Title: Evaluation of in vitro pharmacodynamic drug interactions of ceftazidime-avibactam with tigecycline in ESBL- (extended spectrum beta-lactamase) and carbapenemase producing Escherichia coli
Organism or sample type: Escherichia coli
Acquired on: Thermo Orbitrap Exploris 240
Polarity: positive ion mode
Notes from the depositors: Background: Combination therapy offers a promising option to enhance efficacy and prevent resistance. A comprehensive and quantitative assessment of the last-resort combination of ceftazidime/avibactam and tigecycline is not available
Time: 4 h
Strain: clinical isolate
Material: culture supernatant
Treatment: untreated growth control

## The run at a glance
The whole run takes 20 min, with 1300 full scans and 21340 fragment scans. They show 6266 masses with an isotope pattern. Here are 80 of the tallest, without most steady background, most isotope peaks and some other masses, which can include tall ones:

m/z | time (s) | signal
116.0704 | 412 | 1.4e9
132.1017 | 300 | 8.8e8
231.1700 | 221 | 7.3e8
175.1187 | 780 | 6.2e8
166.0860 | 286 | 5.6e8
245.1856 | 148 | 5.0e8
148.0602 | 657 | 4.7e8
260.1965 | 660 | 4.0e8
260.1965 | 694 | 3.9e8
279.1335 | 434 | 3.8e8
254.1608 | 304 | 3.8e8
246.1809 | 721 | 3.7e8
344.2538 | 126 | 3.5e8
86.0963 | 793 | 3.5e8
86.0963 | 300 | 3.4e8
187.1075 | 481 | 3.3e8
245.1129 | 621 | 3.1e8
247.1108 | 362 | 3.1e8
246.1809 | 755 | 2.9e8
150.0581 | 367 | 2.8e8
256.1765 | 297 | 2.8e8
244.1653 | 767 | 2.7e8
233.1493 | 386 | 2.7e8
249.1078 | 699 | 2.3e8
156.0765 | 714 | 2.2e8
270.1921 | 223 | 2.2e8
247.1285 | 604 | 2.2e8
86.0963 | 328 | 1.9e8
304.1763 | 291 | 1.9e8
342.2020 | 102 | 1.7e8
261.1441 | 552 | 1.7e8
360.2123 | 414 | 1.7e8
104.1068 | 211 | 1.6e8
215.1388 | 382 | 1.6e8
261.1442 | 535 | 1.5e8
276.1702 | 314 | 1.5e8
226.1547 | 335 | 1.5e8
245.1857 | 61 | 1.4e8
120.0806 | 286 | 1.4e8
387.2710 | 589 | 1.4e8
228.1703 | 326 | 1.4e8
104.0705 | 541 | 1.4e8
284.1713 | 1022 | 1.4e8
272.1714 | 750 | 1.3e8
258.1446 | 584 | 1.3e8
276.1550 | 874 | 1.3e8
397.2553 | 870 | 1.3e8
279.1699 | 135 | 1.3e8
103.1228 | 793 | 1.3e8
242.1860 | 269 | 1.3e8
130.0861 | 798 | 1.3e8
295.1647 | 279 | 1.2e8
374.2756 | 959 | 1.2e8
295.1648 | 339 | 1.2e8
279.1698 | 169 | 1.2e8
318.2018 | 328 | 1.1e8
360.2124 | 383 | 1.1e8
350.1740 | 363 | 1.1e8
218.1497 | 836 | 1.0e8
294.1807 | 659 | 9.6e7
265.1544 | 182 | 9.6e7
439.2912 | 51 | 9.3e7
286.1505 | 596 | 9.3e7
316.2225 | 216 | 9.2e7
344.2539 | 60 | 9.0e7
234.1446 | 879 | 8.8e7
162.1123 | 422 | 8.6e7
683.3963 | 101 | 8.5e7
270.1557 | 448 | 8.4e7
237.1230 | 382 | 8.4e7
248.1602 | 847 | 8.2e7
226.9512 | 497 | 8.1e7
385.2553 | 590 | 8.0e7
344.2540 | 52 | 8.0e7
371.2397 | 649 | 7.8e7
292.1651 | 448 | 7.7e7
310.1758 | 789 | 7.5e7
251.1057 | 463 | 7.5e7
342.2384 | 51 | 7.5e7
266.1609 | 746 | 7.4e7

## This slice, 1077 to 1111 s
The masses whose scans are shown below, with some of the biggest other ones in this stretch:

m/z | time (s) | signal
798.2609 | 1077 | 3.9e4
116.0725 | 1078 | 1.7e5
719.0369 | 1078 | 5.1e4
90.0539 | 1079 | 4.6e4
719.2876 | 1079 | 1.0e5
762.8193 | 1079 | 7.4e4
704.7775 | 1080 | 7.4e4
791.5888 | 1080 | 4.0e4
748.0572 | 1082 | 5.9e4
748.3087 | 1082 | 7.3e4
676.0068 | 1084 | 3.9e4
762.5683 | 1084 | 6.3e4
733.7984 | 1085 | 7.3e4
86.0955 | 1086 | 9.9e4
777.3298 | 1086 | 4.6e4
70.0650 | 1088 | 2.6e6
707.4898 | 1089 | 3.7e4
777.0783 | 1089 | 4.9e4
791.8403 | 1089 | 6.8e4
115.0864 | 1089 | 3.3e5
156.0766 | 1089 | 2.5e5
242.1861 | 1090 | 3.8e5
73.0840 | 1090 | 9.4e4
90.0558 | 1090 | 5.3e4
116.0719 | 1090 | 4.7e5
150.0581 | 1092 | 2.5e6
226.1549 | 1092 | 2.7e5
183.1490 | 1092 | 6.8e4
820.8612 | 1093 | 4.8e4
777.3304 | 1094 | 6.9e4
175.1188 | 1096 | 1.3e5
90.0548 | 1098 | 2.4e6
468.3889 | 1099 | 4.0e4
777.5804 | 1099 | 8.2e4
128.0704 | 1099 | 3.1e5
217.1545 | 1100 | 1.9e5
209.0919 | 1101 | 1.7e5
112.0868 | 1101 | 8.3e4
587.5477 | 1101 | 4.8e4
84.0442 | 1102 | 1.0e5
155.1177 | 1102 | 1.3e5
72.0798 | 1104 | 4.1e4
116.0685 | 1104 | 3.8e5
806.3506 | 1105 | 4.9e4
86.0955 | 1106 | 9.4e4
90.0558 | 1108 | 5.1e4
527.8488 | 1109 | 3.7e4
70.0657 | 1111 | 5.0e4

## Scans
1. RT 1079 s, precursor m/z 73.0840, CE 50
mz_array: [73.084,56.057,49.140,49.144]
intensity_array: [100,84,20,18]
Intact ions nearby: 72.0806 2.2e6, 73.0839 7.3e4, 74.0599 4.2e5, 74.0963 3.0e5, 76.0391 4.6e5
Ion formula C4H10N+; adduct and structure open. What was isolated is the M+1 isotope of that ion.

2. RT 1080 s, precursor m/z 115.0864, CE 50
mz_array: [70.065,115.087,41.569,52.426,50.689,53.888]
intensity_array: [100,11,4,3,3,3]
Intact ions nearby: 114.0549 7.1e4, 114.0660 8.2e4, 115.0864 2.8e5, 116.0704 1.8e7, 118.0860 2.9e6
Ion formula C5H11N2O+; adduct and structure open. Confidence 0.98. Likely class: Carboxylic acids and derivatives. A better scan would help confirm this.
Peaks: 115.087: C5H11N2O+ precursor; 70.065: C4H8N+ (loss of CH3NO)

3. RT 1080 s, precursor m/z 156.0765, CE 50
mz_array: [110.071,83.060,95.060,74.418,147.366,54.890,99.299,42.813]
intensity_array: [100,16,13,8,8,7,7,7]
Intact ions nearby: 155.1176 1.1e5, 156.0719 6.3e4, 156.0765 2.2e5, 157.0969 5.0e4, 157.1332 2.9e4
histidine, NC(Cc1c[nH]cn1)C(=O)O; C6H9N3O2, [M+H]+. No standard was run. Confidence 0.95.
Candidates for C6H9N3O2 [M+H]+, with the chance of each: histidine, NC(Cc1c[nH]cn1)C(=O)O: 0.95; not listed: 0.05
Peaks: 110.071: C5H8N3+ histidine immonium; 95.060: C5H7N2+ (loss of CH3NO2); 83.060: C4H7N2+ (loss of C2H3NO2)

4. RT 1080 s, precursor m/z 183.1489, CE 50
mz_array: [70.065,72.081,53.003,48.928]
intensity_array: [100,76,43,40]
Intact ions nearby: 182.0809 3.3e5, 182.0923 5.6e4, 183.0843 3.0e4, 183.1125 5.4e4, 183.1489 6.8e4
Likely formula C10H18N2O ([M+H]+, ion C10H19N2O+). Confidence 0.90. Likely class: Carboxylic acids and derivatives.
Peaks: 72.081: C4H10N+ (loss of C6H9NO); 70.065: C4H8N+ (loss of C6H11NO); 53.003: C3HO+ (loss of C7H18N2)

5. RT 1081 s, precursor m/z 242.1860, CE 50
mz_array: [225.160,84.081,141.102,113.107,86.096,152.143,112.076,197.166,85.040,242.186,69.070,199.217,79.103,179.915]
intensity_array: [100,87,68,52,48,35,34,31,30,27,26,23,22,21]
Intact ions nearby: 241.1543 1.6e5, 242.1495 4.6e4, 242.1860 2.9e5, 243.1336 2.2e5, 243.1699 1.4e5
Likely formula C12H23N3O2 ([M+H]+, ion C12H24N3O2+). Confidence 0.74.
Candidates for C12H23N3O2 [M+H]+, with the chance of each: 3-(4-aminobutyl)-6-(2-methylpropyl)piperazine-2,5-dione, CC(C)CC1NC(=O)C(CCCCN)NC1=O: 0.34; 3-(4-aminobutyl)-6-[(2S)-butan-2-yl]piperazine-2,5-dione, CCC(C)C1NC(=O)C(CCCCN)NC1=O (in silico): 0.12; not listed: 0.54
Peaks: 242.186: C12H24N3O2+ precursor; 225.160: C12H21N2O2+ (loss of NH3); 152.143: C10H18N+ (loss of C2H6N2O2); 141.102: C7H13N2O+ (loss of C5H11NO); 113.107: C6H13N2+ (loss of C6H11NO2); 112.076: C6H10NO+ (loss of C6H14N2O); 86.096: C5H12N+ (loss of C7H12N2O2); 85.040: C3H5N2O+ (loss of C9H19NO); 84.081: C5H10N+ (loss of C7H14N2O2); 69.070: C5H9+ (loss of C7H15N3O2)

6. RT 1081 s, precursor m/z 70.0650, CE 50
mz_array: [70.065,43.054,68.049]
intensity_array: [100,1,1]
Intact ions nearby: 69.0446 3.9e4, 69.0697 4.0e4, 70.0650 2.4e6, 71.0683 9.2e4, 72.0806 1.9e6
Ion formula C4H8N+; adduct and structure open. Confidence 0.99.
Peaks: 70.065: C4H8N+ precursor; 43.054: C3H7+ (loss of HCN)

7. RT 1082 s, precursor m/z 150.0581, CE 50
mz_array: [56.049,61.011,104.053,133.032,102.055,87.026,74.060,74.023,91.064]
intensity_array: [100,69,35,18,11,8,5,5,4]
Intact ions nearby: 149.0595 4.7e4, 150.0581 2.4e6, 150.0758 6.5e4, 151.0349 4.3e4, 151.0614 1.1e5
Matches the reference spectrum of Methionine. Formula C5H11NO2S, ion [M+H]+, structure CSCCC(N)C(=O)O.
Peaks: 133.032: C5H9O2S+ (loss of NH3); 104.053: C4H10NS+ (loss of CH2O2); 102.055: C4H8NO2+ (loss of CH4S); 87.026: C4H7S+ (loss of CH5NO2); 74.060: C3H8NO+ (loss of C2H4OS); 74.023: C2H4NO2+ (loss of C3H8S); 61.011: C2H5S+ (loss of C3H7NO2); 56.049: C3H6N+ (loss of C2H6O2S)

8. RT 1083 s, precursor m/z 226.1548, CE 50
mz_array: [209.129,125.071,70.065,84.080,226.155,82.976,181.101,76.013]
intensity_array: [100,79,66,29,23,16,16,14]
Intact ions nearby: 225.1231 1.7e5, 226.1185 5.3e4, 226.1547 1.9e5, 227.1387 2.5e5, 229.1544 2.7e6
Likely formula C11H19N3O2 ([M+H]+, ion C11H20N3O2+). Confidence 0.80.
Peaks: 226.155: C11H20N3O2+ precursor; 209.129: C11H17N2O2+ (loss of NH3); 125.071: C6H9N2O+ (loss of C5H11NO); 84.080: C5H10N+ (loss of C6H10N2O2); 70.065: C4H8N+ (loss of C7H12N2O2)

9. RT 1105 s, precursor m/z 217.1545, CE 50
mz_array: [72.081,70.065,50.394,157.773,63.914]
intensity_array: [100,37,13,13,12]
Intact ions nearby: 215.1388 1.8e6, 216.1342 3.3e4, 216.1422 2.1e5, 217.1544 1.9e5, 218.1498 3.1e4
Ion formula C10H21N2O3+; adduct and structure open. Confidence 0.93.
Candidates for C10H20N2O3 [M+H]+, with the chance of each: 6-(4-aminobutylamino)-6-oxohexanoic acid, NCCCCNC(=O)CCCCC(=O)O (in silico): 0.10; Valylvaline, CC(C)C(N)C(=O)NC(C(=O)O)C(C)C: 0.07; not listed: 0.83
Peaks: 72.081: C4H10N+ (loss of C6H11NO3); 70.065: C4H8N+ (loss of C6H13NO3)

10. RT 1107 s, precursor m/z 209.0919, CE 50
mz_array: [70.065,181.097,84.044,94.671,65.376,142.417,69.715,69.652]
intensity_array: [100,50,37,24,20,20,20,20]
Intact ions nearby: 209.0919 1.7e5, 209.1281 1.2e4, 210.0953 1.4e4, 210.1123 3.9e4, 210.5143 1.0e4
Ion formula C10H13N2O3+; adduct and structure open. Confidence 1.00.
Candidates, with the chance of each: 1,7-diazatricyclo[7.3.0.03,7]dodecane-2,6,8-trione, O=C1C2CCC(=O)N2C(=O)C2CCCN12 as [M+H]+: 0.21; Cyclo(Pro-Glu), O=C(O)CCC1NC(=O)C2CCCN2C1=O as [M+H-H2O]+: 0.10; PyroGlu-Pro, O=C1CCC(C(=O)N2CCCC2C(=O)O)N1 as [M+H-H2O]+: 0.06; not listed: 0.63
Peaks: 181.097: C9H13N2O2+ (loss of CO); 84.044: C4H6NO+ (loss of C6H7NO2); 70.065: C4H8N+ (loss of C6H5NO3)

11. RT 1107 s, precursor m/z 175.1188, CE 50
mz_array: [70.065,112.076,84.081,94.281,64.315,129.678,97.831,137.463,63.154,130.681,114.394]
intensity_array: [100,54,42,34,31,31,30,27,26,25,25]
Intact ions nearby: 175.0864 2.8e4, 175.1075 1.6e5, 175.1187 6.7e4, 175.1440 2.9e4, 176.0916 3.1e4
Likely formula C6H14N4O2 ([M+H]+, ion C6H15N4O2+). Some main peaks are unassigned, so the spectrum may be mixed. The spectrum may be mixed.

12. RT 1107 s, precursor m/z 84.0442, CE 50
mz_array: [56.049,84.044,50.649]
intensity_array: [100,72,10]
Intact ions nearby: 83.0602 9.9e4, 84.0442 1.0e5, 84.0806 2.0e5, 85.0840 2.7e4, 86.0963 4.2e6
Likely formula C4H5NO ([M+H]+, ion C4H6NO+). A better scan would help confirm this. Confidence 0.75. The spectrum may be mixed.
Peaks: 84.044: C4H6NO+ precursor; 56.049: C3H6N+ (loss of CO)

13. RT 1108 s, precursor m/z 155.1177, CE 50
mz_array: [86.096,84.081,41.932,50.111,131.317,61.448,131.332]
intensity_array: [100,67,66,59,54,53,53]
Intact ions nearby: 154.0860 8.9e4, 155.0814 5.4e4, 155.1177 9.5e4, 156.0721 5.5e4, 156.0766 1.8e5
Likely formula C8H14N2O ([M+H]+, ion C8H15N2O+). Some main peaks are unassigned, so the spectrum may be mixed.

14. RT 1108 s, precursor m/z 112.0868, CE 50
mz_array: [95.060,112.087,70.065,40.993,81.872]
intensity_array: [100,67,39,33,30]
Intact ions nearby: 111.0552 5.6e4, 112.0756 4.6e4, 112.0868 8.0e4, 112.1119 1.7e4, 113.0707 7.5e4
Likely formula C5H9N3 ([M+H]+, ion C5H10N3+). Confidence 0.83.
Candidates for C5H9N3 [M+H]+, with the chance of each: Betazole, NCCc1ccn[nH]1: 0.34; not listed: 0.66
Peaks: 112.087: C5H10N3+ precursor; 95.060: C5H7N2+ (loss of NH3); 70.065: C4H8N+ (loss of CH2N2)

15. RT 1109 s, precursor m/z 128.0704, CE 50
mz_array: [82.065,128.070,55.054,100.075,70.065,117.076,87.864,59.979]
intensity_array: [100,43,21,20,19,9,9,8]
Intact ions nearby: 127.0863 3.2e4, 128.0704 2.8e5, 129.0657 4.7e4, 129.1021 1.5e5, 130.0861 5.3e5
Ion formula C6H10NO2+; adduct and structure open. Confidence 1.00.
Peaks: 128.070: C6H10NO2+ precursor; 100.075: C5H10NO+ (loss of CO); 82.065: C5H8N+ (loss of CH2O2); 70.065: C4H8N+ (loss of C2H2O2); 55.054: C4H7+ (loss of C2H3NO2)

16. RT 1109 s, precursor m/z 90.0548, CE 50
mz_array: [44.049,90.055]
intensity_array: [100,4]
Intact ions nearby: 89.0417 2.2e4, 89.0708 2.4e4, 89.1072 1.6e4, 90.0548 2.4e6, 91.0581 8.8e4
Tentatively Alanine, CC(N)C(=O)O (C3H7NO2, [M+H]+). Confidence 0.51.
Candidates for C3H7NO2 [M+H]+, with the chance of each: Alanine, CC(N)C(=O)O: 0.51; Sarcosine, CNCC(=O)O: 0.13; not listed: 0.36
Peaks: 90.055: C3H8NO2+ precursor; 44.049: C2H6N+ (loss of CH2O2)

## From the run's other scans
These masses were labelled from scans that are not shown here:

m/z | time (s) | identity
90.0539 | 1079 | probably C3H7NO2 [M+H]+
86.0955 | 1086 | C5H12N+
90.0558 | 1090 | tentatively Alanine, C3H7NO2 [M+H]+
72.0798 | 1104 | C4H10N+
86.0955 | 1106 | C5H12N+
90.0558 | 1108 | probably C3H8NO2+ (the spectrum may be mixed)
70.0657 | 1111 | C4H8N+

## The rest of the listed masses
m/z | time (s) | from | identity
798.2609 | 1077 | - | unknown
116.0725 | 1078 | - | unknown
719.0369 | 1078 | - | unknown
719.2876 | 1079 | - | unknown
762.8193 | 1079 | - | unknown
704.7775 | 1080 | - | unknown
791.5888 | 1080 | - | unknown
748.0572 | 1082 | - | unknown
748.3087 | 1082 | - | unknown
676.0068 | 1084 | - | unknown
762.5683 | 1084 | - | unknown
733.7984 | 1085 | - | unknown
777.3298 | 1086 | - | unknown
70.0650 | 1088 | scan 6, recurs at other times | C4H8N+ (perhaps background, or a peak's tail)
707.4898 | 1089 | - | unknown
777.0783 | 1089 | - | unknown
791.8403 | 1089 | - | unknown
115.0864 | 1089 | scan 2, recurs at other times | probably C5H11N2O+ (perhaps background, or a peak's tail)
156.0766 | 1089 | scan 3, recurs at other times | histidine, C6H9N3O2 [M+H]+ (perhaps background, or a peak's tail)
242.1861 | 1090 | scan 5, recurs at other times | probably C12H23N3O2 [M+H]+ (perhaps background, or a peak's tail)
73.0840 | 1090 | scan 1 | perhaps an isotope peak of C4H10N+
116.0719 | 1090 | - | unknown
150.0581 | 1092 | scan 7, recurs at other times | putatively Methionine, C5H11NO2S [M+H]+ (perhaps background, or a peak's tail)
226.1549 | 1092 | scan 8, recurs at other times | probably C11H19N3O2 [M+H]+ (perhaps background, or a peak's tail)
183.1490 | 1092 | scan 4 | probably C10H18N2O [M+H]+
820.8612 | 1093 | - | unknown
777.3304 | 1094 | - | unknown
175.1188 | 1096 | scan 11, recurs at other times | probably C6H14N4O2 [M+H]+ (the spectrum may be mixed) (perhaps background, or a peak's tail)
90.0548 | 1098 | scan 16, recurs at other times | tentatively Alanine, C3H7NO2 [M+H]+ (perhaps background, or a peak's tail)
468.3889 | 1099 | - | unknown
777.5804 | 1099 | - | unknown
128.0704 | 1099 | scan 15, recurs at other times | C6H10NO2+ (perhaps background, or a peak's tail)
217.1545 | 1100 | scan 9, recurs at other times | C10H21N2O3+ (perhaps background, or a peak's tail)
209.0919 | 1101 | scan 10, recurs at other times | C10H13N2O3+ (perhaps background, or a peak's tail)
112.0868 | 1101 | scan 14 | probably C5H9N3 [M+H]+
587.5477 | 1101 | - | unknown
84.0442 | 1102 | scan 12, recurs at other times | probably C4H5NO [M+H]+ (the spectrum may be mixed) (perhaps background, or a peak's tail)
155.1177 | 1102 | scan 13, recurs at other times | probably C8H14N2O [M+H]+ (the spectrum may be mixed) (perhaps background, or a peak's tail)
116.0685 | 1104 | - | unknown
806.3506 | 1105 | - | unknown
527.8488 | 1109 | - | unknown